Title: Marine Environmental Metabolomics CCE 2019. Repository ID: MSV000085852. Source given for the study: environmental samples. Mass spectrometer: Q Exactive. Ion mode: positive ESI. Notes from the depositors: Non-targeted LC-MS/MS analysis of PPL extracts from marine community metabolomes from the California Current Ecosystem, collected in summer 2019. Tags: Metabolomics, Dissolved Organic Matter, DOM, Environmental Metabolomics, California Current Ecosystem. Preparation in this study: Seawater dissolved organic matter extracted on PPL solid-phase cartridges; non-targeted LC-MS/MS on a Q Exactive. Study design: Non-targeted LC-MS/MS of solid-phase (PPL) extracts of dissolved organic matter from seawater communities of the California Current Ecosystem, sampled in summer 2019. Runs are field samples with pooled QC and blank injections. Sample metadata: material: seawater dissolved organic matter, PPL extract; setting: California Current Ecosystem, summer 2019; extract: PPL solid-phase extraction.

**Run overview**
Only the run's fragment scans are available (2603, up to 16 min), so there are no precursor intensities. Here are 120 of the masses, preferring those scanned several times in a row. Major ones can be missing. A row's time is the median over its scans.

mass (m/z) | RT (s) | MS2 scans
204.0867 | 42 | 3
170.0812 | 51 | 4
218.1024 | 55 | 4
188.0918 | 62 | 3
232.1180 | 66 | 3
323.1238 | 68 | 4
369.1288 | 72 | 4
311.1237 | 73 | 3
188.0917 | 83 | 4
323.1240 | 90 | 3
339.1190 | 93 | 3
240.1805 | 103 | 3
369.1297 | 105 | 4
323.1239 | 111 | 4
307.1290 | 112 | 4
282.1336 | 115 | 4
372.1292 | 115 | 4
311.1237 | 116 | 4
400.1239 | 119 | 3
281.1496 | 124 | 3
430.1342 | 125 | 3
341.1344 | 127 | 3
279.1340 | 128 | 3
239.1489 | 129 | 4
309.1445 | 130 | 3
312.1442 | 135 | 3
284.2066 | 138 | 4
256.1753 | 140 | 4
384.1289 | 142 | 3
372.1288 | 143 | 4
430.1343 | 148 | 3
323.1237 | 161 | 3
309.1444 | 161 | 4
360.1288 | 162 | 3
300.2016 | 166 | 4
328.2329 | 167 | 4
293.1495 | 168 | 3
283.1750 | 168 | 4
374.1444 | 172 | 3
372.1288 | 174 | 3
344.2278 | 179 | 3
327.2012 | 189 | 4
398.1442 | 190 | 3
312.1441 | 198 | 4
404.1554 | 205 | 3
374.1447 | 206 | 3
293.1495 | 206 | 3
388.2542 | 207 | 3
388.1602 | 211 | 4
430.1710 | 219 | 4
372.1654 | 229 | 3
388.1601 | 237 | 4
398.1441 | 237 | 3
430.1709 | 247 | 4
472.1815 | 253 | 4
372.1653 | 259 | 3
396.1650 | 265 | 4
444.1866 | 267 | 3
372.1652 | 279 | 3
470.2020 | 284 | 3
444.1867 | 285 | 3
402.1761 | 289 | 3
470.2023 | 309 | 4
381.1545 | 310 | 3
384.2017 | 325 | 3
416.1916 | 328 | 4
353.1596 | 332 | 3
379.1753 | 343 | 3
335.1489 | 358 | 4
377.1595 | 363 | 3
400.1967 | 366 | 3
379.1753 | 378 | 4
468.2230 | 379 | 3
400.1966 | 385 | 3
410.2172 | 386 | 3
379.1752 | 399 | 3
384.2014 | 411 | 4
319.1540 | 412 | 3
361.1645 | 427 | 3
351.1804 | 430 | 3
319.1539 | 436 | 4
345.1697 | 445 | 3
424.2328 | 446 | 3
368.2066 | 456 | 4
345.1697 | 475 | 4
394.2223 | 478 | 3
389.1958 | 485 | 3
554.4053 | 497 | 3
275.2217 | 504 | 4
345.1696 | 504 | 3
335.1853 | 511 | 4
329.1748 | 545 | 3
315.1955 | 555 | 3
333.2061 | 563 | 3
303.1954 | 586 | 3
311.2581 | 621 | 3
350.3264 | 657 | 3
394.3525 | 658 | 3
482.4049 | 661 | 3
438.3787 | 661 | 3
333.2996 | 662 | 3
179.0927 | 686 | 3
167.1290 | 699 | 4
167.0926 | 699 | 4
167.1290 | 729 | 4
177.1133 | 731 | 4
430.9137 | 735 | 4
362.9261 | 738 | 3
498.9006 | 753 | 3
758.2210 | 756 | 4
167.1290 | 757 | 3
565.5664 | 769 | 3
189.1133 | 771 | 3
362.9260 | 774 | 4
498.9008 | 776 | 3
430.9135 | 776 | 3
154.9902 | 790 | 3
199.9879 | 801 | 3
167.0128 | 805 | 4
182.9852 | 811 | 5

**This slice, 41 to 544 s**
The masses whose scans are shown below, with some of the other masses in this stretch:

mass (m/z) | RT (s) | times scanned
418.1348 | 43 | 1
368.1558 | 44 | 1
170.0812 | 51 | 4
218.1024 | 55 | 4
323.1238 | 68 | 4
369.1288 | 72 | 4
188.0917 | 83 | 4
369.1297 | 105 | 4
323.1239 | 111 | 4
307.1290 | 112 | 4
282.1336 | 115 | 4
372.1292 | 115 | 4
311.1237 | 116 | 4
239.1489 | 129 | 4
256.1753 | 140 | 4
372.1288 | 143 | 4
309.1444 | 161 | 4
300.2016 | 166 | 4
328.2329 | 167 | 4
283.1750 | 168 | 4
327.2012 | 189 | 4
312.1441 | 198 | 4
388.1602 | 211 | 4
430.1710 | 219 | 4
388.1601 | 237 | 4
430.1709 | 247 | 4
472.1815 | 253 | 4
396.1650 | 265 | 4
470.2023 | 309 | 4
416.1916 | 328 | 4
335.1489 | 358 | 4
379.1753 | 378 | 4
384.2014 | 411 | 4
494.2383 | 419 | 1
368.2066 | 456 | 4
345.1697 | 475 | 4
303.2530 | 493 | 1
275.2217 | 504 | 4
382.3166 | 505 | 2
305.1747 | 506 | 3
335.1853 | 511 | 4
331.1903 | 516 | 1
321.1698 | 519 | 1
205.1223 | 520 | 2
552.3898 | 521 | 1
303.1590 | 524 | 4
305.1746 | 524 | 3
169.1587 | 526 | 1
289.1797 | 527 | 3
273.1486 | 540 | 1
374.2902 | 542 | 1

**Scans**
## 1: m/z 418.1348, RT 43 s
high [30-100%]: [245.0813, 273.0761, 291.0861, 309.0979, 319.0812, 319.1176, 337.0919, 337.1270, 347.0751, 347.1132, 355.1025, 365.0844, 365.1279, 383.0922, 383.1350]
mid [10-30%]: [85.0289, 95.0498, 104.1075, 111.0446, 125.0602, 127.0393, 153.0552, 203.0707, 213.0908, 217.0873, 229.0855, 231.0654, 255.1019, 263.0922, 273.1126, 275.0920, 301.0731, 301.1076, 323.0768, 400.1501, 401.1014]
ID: Tentative composition C17H24NO11+.
Peak formulas, by exact mass:
- 85.0289 C4H5O2+
- 95.0498 C6H7O+
- 111.0446 C6H7O2+
- 125.0602 C7H9O2+
- 127.0393 C6H7O3+
- 153.0552 C8H9O3+
- 203.0707 C12H11O3+
- 213.0908 C14H13O2+
- 217.0873 C13H13O3+
- 245.0813 C14H13O4+
- 255.1019 C16H15O3+
- 263.0922 C14H15O5+
- 273.0761 C15H13O5+
- 273.1126 C16H17O4+
- 275.0920 C15H15O5+
- 309.0979 C15H17O7+
- 319.0812 C16H15O7+
- 323.0768 C15H15O8+
- 337.0919 C16H17O8+
- 355.1025 C16H19O9+ (CH5NO2 lost)

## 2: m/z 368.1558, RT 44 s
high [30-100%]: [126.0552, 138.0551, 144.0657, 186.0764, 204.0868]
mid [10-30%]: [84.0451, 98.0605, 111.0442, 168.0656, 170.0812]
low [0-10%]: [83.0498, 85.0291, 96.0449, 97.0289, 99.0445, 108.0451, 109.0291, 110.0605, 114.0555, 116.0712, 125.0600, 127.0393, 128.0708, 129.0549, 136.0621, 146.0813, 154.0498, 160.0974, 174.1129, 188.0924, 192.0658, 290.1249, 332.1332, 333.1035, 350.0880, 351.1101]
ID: [M+H]+ of C14H25NO10; a weak lead is CC(=O)NC1C(OC2OC(C)C(O)C(O)C2O)OC(CO)C(O)C1O or something close to it.
Peak formulas, by exact mass:
- 83.0498 C5H7O+
- 84.0451 C4H6NO+
- 85.0291 C4H5O2+
- 96.0449 C5H6NO+
- 97.0289 C5H5O2+
- 98.0605 C5H8NO+
- 99.0445 C5H7O2+
- 109.0291 C6H5O2+
- 110.0605 C6H8NO+
- 111.0442 C6H7O2+
- 125.0600 C7H9O2+
- 126.0552 C6H8NO2+
- 127.0393 C6H7O3+
- 128.0708 C6H10NO2+
- 129.0549 C6H9O3+
- 138.0551 C7H8NO2+
- 144.0657 C6H10NO3+
- 146.0813 C6H12NO3+
- 160.0974 C7H14NO3+
- 168.0656 C8H10NO3+
- 170.0812 C8H12NO3+
- 174.1129 C8H16NO3+
- 186.0764 C8H12NO4+
- 188.0924 C8H14NO4+
- 204.0868 C8H14NO5+
- 290.1249 C12H20NO7+ (C2H6O3 lost)

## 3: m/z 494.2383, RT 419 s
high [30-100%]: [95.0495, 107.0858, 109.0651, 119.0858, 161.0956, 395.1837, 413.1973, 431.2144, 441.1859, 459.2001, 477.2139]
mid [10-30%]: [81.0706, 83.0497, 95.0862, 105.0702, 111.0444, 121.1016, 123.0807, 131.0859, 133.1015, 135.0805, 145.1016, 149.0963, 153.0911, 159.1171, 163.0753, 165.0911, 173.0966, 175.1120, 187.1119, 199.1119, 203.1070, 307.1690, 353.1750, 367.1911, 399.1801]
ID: Likely formula C25H32O9 ([M+NH4]+, ion C25H36NO9+).
Peak formulas, by exact mass:
- 81.0706 C6H9+
- 83.0497 C5H7O+
- 95.0495 C6H7O+
- 95.0862 C7H11+
- 105.0702 C8H9+
- 107.0858 C8H11+
- 109.0651 C7H9O+
- 111.0444 C6H7O2+
- 119.0858 C9H11+
- 121.1016 C9H13+
- 123.0807 C8H11O+
- 131.0859 C10H11+
- 135.0805 C9H11O+
- 149.0963 C10H13O+
- 153.0911 C9H13O2+
- 159.1171 C12H15+
- 163.0753 C10H11O2+
- 165.0911 C10H13O2+
- 173.0966 C12H13O+
- 175.1120 C12H15O+
- 187.1119 C13H15O+
- 199.1119 C14H15O+
- 203.1070 C13H15O2+
- 353.1750 C22H25O4+
- 367.1911 C23H27O4+
- 413.1973 C24H29O6+
- 477.2139 C25H33O9+ (NH3 lost)

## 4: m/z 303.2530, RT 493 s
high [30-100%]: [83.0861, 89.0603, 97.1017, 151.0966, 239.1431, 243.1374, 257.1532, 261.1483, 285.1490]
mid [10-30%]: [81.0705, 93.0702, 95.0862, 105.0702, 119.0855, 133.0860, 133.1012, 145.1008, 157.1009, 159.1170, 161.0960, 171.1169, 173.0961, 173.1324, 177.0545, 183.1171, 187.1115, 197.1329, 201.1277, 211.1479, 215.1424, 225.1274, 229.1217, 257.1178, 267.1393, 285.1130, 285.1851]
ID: Ion formula C17H35O4+; adduct and structure open. Another ion of the same compound would help confirm this.

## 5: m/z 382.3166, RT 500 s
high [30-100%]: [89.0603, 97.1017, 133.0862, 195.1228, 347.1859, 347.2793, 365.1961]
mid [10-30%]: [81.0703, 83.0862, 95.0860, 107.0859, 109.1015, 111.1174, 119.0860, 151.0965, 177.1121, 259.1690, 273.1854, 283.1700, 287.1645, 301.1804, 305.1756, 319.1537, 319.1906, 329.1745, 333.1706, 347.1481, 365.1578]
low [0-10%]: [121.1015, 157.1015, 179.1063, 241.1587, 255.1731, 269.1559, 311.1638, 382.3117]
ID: Likely formula C19H40O6 ([M+NH4]+, ion C19H44NO6+).
Candidates for C19H40O6 [M+NH4]+, with the chance of each:
- 14% CCCCCCCCCC(O)COCCOCCOCCOCCO
- 4% OCCCCCCCCCCCOCCOCCOCCOCCO (in silico)
- 82% other
Peak formulas, by exact mass:
- 81.0703 C6H9+
- 83.0862 C6H11+
- 89.0603 C4H9O2+
- 95.0860 C7H11+
- 97.1017 C7H13+
- 107.0859 C8H11+
- 109.1015 C8H13+
- 111.1174 C8H15+
- 119.0860 C9H11+
- 121.1015 C9H13+
- 151.0965 C6H15O4+
- 177.1121 C8H17O4+
- 195.1228 C8H19O5+
- 347.2793 C19H39O5+ (H2O + NH3 lost)

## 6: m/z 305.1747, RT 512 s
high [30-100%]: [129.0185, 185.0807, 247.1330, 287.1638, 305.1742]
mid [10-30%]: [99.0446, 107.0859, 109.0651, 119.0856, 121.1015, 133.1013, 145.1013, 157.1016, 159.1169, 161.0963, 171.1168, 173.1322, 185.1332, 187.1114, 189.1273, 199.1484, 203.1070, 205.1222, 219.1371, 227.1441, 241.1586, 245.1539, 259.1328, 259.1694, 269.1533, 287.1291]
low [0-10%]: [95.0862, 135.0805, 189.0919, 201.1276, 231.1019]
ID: Ion formula C18H25O4+; adduct and structure open.
Peak formulas, by exact mass:
- 95.0862 C7H11+
- 99.0446 C5H7O2+
- 107.0859 C8H11+
- 109.0651 C7H9O+
- 119.0856 C9H11+
- 121.1015 C9H13+
- 129.0185 C5H5O4+
- 135.0805 C9H11O+
- 159.1169 C12H15+
- 161.0963 C11H13O+
- 171.1168 C13H15+
- 173.1322 C13H17+
- 185.0807 C9H13O4+
- 185.1332 C14H17+
- 189.0919 C12H13O2+
- 189.1273 C13H17O+
- 199.1484 C15H19+
- 201.1276 C14H17O+
- 203.1070 C13H15O2+
- 205.1222 C13H17O2+
- 227.1441 C16H19O+ (C2H6O3 lost)
- 231.1019 C14H15O3+ (C4H10O lost)
- 245.1539 C16H21O2+ (C2H4O2 lost)
- 247.1330 C15H19O3+ (C3H6O lost)
- 259.1694 C17H23O2+ (CH2O2 lost)
- 305.1742 C18H25O4+ (precursor)

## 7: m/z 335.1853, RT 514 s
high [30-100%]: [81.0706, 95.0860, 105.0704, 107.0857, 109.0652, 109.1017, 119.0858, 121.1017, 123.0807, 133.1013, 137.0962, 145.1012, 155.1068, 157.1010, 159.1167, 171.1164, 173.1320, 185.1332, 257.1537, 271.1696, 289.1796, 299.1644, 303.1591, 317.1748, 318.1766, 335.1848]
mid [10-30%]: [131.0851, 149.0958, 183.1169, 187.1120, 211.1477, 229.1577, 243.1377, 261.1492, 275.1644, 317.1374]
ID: Ion formula C19H27O5+; adduct and structure open.
Peak formulas, by exact mass:
- 81.0706 C6H9+
- 95.0860 C7H11+
- 105.0704 C8H9+
- 107.0857 C8H11+
- 109.0652 C7H9O+
- 109.1017 C8H13+
- 119.0858 C9H11+
- 121.1017 C9H13+
- 123.0807 C8H11O+
- 131.0851 C10H11+
- 137.0962 C9H13O+
- 149.0958 C10H13O+
- 155.1068 C9H15O2+
- 159.1167 C12H15+
- 183.1169 C14H15+
- 185.1332 C14H17+
- 187.1120 C13H15O+
- 257.1537 C17H21O2+ (C2H6O3 lost)
- 261.1492 C16H21O3+ (C3H6O2 lost)
- 271.1696 C18H23O2+ (CH2O2 + H2O lost)
- 275.1644 C17H23O3+ (C2H4O2 lost)
- 299.1644 C19H23O3+ (2 H2O lost)
- 303.1591 C18H23O4+ (CH4O lost)
- 317.1748 C19H25O4+ (H2O lost)
- 335.1848 C19H27O5+ (precursor)

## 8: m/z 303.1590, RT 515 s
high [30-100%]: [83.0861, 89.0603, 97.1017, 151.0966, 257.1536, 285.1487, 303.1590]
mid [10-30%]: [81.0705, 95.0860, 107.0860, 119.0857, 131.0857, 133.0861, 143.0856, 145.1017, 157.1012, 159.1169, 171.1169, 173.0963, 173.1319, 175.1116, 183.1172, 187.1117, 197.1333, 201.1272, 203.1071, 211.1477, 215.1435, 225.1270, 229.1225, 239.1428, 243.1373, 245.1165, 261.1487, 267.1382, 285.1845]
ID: Ion formula C18H23O4+; adduct and structure open.
Peak formulas, by exact mass:
- 81.0705 C6H9+
- 83.0861 C6H11+
- 95.0860 C7H11+
- 97.1017 C7H13+
- 107.0860 C8H11+
- 119.0857 C9H11+
- 131.0857 C10H11+
- 143.0856 C11H11+
- 151.0966 C6H15O4+
- 159.1169 C12H15+
- 171.1169 C13H15+
- 173.0963 C12H13O+
- 175.1116 C12H15O+
- 183.1172 C14H15+
- 187.1117 C13H15O+
- 197.1333 C15H17+
- 201.1272 C14H17O+
- 203.1071 C13H15O2+
- 215.1435 C15H19O+ (C3H4O3 lost)
- 229.1225 C15H17O2+ (C3H6O2 lost)
- 257.1536 C17H21O2+ (CH2O2 lost)
- 261.1487 C16H21O3+ (C2H2O lost)
- 267.1382 C18H19O2+ (2 H2O lost)
- 285.1487 C18H21O3+ (H2O lost)
- 303.1590 C18H23O4+ (precursor)

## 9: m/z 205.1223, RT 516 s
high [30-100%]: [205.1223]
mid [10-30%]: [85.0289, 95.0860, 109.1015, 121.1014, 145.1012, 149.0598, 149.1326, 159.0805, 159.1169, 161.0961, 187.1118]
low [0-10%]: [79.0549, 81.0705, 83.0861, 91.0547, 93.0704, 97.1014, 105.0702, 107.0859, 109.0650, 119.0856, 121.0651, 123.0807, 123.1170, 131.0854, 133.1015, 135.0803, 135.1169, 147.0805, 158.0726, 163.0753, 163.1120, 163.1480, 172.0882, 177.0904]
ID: Ion formula C13H17O2+; adduct and structure open.
Peak formulas, by exact mass:
- 79.0549 C6H7+
- 81.0705 C6H9+
- 83.0861 C6H11+
- 85.0289 C4H5O2+
- 91.0547 C7H7+
- 93.0704 C7H9+
- 95.0860 C7H11+
- 97.1014 C7H13+
- 105.0702 C8H9+
- 107.0859 C8H11+ (C5H6O2 lost)
- 109.0650 C7H9O+ (C6H8O lost)
- 109.1015 C8H13+ (C5H4O2 lost)
- 119.0856 C9H11+ (C4H6O2 lost)
- 121.0651 C8H9O+ (C5H8O lost)
- 121.1014 C9H13+ (C4H4O2 lost)
- 123.0807 C8H11O+ (C5H6O lost)
- 123.1170 C9H15+ (C4H2O2 lost)
- 131.0854 C10H11+ (C3H6O2 lost)
- 135.0803 C9H11O+ (C4H6O lost)
- 135.1169 C10H15+ (C3H2O2 lost)
- 147.0805 C10H11O+ (C3H6O lost)
- 149.0598 C9H9O2+ (C4H8 lost)
- 149.1326 C11H17+ (C2O2 lost)
- 158.0726 C11H10O+•
- 159.0805 C11H11O+ (C2H6O lost)
- 159.1169 C12H15+ (CH2O2 lost)
- 161.0961 C11H13O+ (C2H4O lost)
- 163.0753 C10H11O2+ (C3H6 lost)
- 163.1120 C11H15O+ (C2H2O lost)
- 172.0882 C12H12O+•
- 187.1118 C13H15O+ (H2O lost)
- 205.1223 C13H17O2+ (precursor)

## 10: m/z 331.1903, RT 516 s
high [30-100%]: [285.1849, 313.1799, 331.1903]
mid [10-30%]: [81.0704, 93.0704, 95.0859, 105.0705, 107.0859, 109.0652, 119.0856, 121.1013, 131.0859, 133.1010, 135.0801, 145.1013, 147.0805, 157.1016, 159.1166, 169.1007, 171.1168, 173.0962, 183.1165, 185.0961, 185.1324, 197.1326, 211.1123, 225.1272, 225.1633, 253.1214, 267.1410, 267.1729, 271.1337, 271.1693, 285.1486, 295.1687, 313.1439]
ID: Ion formula C20H27O4+; adduct and structure open.
Peak formulas, by exact mass:
- 81.0704 C6H9+
- 93.0704 C7H9+
- 95.0859 C7H11+
- 105.0705 C8H9+
- 107.0859 C8H11+
- 109.0652 C7H9O+
- 119.0856 C9H11+
- 121.1013 C9H13+
- 131.0859 C10H11+
- 135.0801 C9H11O+
- 147.0805 C10H11O+
- 159.1166 C12H15+
- 171.1168 C13H15+
- 173.0962 C12H13O+
- 185.0961 C13H13O+
- 185.1324 C14H17+
- 197.1326 C15H17+
- 211.1123 C15H15O+
- 271.1337 C17H19O3+ (C3H8O lost)
- 271.1693 C18H23O2+ (C2H4O2 lost)
- 285.1486 C18H21O3+ (C2H6O lost)
- 285.1849 C19H25O2+ (CH2O2 lost)
- 313.1799 C20H25O3+ (H2O lost)
- 331.1903 C20H27O4+ (precursor)

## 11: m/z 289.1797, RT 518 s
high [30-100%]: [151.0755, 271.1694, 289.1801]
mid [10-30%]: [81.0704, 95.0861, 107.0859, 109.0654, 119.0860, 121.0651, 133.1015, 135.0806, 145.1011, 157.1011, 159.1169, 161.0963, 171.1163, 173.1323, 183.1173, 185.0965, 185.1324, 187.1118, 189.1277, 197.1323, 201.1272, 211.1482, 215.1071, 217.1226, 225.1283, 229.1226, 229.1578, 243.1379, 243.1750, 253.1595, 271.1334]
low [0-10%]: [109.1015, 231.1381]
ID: Ion formula C18H25O3+; adduct and structure open.
Peak formulas, by exact mass:
- 81.0704 C6H9+
- 95.0861 C7H11+
- 107.0859 C8H11+
- 109.0654 C7H9O+
- 109.1015 C8H13+
- 119.0860 C9H11+
- 121.0651 C8H9O+
- 135.0806 C9H11O+
- 151.0755 C9H11O2+
- 159.1169 C12H15+
- 161.0963 C11H13O+
- 173.1323 C13H17+
- 183.1173 C14H15+
- 185.0965 C13H13O+
- 185.1324 C14H17+
- 187.1118 C13H15O+
- 189.1277 C13H17O+
- 197.1323 C15H17+ (C3H8O3 lost)
- 201.1272 C14H17O+ (C4H8O2 lost)
- 211.1482 C16H19+ (C2H6O3 lost)
- 215.1071 C14H15O2+ (C4H10O lost)
- 217.1226 C14H17O2+ (C4H8O lost)
- 225.1283 C16H17O+
- 229.1226 C15H17O2+ (C3H8O lost)
- 231.1381 C15H19O2+ (C3H6O lost)
- 243.1379 C16H19O2+ (C2H6O lost)
- 243.1750 C17H23O+ (CH2O2 lost)
- 253.1595 C18H21O+ (2 H2O lost)
- 271.1694 C18H23O2+ (H2O lost)
- 289.1801 C18H25O3+ (precursor)

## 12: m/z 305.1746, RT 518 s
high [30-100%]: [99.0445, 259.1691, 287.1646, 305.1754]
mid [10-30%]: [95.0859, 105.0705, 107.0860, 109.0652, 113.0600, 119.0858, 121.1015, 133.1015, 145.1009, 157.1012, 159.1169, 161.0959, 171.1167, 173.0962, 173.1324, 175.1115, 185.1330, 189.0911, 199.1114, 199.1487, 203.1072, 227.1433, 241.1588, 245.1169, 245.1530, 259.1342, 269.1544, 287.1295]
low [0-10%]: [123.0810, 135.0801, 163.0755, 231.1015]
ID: Ion formula C18H25O4+; adduct and structure open.
Peak formulas, by exact mass:
- 95.0859 C7H11+
- 99.0445 C5H7O2+
- 105.0705 C8H9+
- 107.0860 C8H11+
- 109.0652 C7H9O+
- 113.0600 C6H9O2+
- 119.0858 C9H11+
- 121.1015 C9H13+
- 123.0810 C8H11O+
- 135.0801 C9H11O+
- 159.1169 C12H15+
- 161.0959 C11H13O+
- 163.0755 C10H11O2+
- 171.1167 C13H15+
- 173.0962 C12H13O+
- 173.1324 C13H17+
- 175.1115 C12H15O+
- 185.1330 C14H17+
- 189.0911 C12H13O2+
- 199.1487 C15H19+
- 203.1072 C13H15O2+
- 227.1433 C16H19O+ (C2H6O3 lost)
- 231.1015 C14H15O3+ (C4H10O lost)
- 241.1588 C17H21O+ (CH2O2 + H2O lost)
- 259.1342 C16H19O3+ (C2H6O lost)
- 269.1544 C18H21O2+ (2 H2O lost)
- 287.1646 C18H23O3+ (H2O lost)
- 305.1754 C18H25O4+ (precursor)

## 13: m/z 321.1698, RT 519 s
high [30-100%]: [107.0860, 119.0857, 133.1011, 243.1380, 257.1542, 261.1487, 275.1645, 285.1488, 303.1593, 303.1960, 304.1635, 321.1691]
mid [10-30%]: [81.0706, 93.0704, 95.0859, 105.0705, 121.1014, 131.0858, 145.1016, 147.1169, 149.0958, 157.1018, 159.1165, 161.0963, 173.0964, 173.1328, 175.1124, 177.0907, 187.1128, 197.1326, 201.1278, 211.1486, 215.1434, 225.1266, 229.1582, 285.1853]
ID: Likely formula C18H24O5 ([M+H]+, ion C18H25O5+).
Peak formulas, by exact mass:
- 81.0706 C6H9+
- 93.0704 C7H9+
- 95.0859 C7H11+
- 105.0705 C8H9+
- 107.0860 C8H11+
- 119.0857 C9H11+
- 121.1014 C9H13+
- 131.0858 C10H11+
- 147.1169 C11H15+
- 149.0958 C10H13O+
- 159.1165 C12H15+
- 161.0963 C11H13O+
- 173.0964 C12H13O+
- 173.1328 C13H17+
- 175.1124 C12H15O+
- 177.0907 C11H13O2+
- 187.1128 C13H15O+
- 197.1326 C15H17+
- 201.1278 C14H17O+
- 211.1486 C16H19+
- 215.1434 C15H19O+
- 243.1380 C16H19O2+ (C2H6O3 lost)
- 257.1542 C17H21O2+ (CH2O2 + H2O lost)
- 261.1487 C16H21O3+ (C2H4O2 lost)
- 275.1645 C17H23O3+ (CH2O2 lost)
- 285.1488 C18H21O3+ (2 H2O lost)
- 303.1593 C18H23O4+ (H2O lost)
- 321.1691 C18H25O5+ (precursor)

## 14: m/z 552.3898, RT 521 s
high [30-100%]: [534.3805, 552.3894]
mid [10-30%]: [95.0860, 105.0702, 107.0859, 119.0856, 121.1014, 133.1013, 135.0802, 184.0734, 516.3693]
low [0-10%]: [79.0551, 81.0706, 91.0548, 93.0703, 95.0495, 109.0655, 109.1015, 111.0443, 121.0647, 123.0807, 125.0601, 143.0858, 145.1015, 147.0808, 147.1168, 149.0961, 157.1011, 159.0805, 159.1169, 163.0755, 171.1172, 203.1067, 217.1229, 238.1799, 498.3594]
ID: Precursor loses H2O to 534.3805, 2 H2O to 516.3693, 3 H2O to 498.3594. Low-mass fragments fit 171.1172 C13H15+, 159.1169 C12H15+, 147.1168 C11H15+, 143.0858 C11H11+, 125.0601 C7H9O2+, 123.0807 C8H11O+, 121.1014 C9H13+, 119.0856 C9H11+, 111.0443 C6H7O2+, 109.1015 C8H13+, 109.0655 C7H9O+, 107.0859 C8H11+, 105.0702 C8H9+, 95.0860 C7H11+, 95.0495 C6H7O+, 93.0703 C7H9+, 91.0548 C7H7+, 81.0706 C6H9+, 79.0551 C6H7+. Possible markers: 91.0548 (benzyl or tropylium). No formula scored well. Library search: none.

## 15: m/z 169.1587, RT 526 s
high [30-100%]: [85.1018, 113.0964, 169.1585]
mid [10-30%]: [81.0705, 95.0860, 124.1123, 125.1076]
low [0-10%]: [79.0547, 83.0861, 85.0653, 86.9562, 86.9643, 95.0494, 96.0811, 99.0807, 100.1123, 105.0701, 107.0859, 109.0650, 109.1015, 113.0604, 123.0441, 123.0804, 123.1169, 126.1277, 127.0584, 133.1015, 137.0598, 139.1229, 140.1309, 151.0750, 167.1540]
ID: Likely formula C11H20O ([M+H]+, ion C11H21O+).
Peak formulas, by exact mass:
- 81.0705 C6H9+ (C5H12O lost)
- 85.0653 C5H9O+ (C6H12 lost)
- 85.1018 C6H13+ (C5H8O lost)
- 95.0860 C7H11+ (C4H10O lost)
- 99.0807 C6H11O+ (C5H10 lost)
- 109.1015 C8H13+ (C3H8O lost)
- 113.0964 C7H13O+ (C4H8 lost)
- 123.1169 C9H15+ (C2H6O lost)
- 169.1585 C11H21O+ (precursor)

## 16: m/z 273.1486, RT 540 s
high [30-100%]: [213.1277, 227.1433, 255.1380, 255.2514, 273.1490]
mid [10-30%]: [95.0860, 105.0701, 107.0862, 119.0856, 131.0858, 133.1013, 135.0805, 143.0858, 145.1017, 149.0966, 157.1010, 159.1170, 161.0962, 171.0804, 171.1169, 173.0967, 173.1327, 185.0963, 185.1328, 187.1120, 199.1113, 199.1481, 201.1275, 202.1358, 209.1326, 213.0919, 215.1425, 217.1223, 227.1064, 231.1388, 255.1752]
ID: Ion formula C17H21O3+; adduct and structure open.
Peak formulas, by exact mass:
- 95.0860 C7H11+
- 105.0701 C8H9+
- 107.0862 C8H11+
- 119.0856 C9H11+
- 131.0858 C10H11+
- 135.0805 C9H11O+
- 143.0858 C11H11+
- 149.0966 C10H13O+
- 159.1170 C12H15+
- 161.0962 C11H13O+
- 171.0804 C12H11O+
- 171.1169 C13H15+
- 173.0967 C12H13O+
- 173.1327 C13H17+
- 185.0963 C13H13O+ (C4H8O2 lost)
- 185.1328 C14H17+ (C3H4O3 lost)
- 187.1120 C13H15O+ (C4H6O2 lost)
- 199.1481 C15H19+ (C2H2O3 lost)
- 201.1275 C14H17O+ (C3H4O2 lost)
- 202.1358 C14H18O+•
- 209.1326 C16H17+ (CH2O2 + H2O lost)
- 213.0919 C14H13O2+ (C3H8O lost)
- 213.1277 C15H17O+ (C2H4O2 lost)
- 217.1223 C14H17O2+ (C3H4O lost)
- 227.1433 C16H19O+ (CH2O2 lost)
- 231.1388 C15H19O2+ (C2H2O lost)
- 255.1380 C17H19O2+ (H2O lost)
- 273.1490 C17H21O3+ (precursor)

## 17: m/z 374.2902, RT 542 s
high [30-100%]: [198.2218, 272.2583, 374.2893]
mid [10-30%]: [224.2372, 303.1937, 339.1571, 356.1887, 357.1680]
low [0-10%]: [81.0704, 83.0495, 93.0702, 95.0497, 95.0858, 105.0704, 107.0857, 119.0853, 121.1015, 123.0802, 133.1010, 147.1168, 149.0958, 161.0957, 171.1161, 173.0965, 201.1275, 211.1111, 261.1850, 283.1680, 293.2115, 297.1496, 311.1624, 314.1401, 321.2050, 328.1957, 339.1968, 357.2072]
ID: Tentative composition C20H40NO5+.

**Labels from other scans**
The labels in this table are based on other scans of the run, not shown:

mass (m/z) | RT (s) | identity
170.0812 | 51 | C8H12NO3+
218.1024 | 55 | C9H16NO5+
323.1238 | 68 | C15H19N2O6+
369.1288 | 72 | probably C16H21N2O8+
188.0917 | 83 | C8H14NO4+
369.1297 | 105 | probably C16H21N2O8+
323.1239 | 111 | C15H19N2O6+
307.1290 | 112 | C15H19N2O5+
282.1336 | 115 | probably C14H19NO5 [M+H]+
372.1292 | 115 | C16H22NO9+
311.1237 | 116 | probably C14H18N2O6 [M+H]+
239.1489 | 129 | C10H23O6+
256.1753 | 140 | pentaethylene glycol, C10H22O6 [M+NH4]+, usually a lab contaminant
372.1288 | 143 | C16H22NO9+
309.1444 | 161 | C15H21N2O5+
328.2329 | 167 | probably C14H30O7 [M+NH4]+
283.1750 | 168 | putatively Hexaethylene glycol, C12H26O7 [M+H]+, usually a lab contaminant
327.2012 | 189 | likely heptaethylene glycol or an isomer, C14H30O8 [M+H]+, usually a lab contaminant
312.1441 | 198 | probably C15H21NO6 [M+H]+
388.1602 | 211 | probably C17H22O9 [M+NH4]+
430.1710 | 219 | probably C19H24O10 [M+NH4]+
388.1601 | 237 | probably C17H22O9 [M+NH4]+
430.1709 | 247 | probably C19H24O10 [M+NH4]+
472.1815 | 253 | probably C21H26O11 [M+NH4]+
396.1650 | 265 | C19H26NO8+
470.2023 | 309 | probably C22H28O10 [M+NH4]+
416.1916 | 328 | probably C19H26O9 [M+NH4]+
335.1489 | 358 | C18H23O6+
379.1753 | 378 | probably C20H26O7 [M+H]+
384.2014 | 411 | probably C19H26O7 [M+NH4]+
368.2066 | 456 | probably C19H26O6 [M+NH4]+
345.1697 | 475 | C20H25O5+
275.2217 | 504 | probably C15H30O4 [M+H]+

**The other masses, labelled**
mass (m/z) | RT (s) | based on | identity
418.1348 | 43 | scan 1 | tentatively C17H24NO11+
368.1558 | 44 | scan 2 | tentatively CC(=O)NC1C(OC2OC(C)C(O)C(O)C2O)OC(CO)C(O)C1O or an isomer, C14H25NO10 [M+H]+
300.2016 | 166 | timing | probably [M+NH4]+ of the molecule that gives 283.1750 (putatively Hexaethylene glycol), usually a lab contaminant
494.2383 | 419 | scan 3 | probably C25H32O9 [M+NH4]+
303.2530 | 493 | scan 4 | probably C17H35O4+
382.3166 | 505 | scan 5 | probably C19H40O6 [M+NH4]+
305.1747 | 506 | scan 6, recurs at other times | C18H25O4+ (perhaps background, or a peak's tail)
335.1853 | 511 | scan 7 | C19H27O5+
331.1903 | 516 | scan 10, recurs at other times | C20H27O4+ (perhaps background, or a peak's tail)
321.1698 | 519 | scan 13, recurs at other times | probably C18H24O5 [M+H]+ (perhaps background, or a peak's tail)
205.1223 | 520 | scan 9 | C13H17O2+
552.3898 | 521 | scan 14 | unknown
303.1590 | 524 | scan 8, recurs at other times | C18H23O4+ (perhaps background, or a peak's tail)
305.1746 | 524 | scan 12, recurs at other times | C18H25O4+ (perhaps background, or a peak's tail)
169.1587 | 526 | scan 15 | probably C11H20O [M+H]+
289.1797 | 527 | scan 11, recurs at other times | C18H25O3+ (perhaps background, or a peak's tail)
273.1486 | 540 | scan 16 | C17H21O3+
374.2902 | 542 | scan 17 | tentatively C20H40NO5+

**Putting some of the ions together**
- At 168 s, 2 masses probably come from one molecule, putatively Hexaethylene glycol (C12H26O7), usually a lab contaminant: 283.1750 [M+H]+ and 300.2016 [M+NH4]+.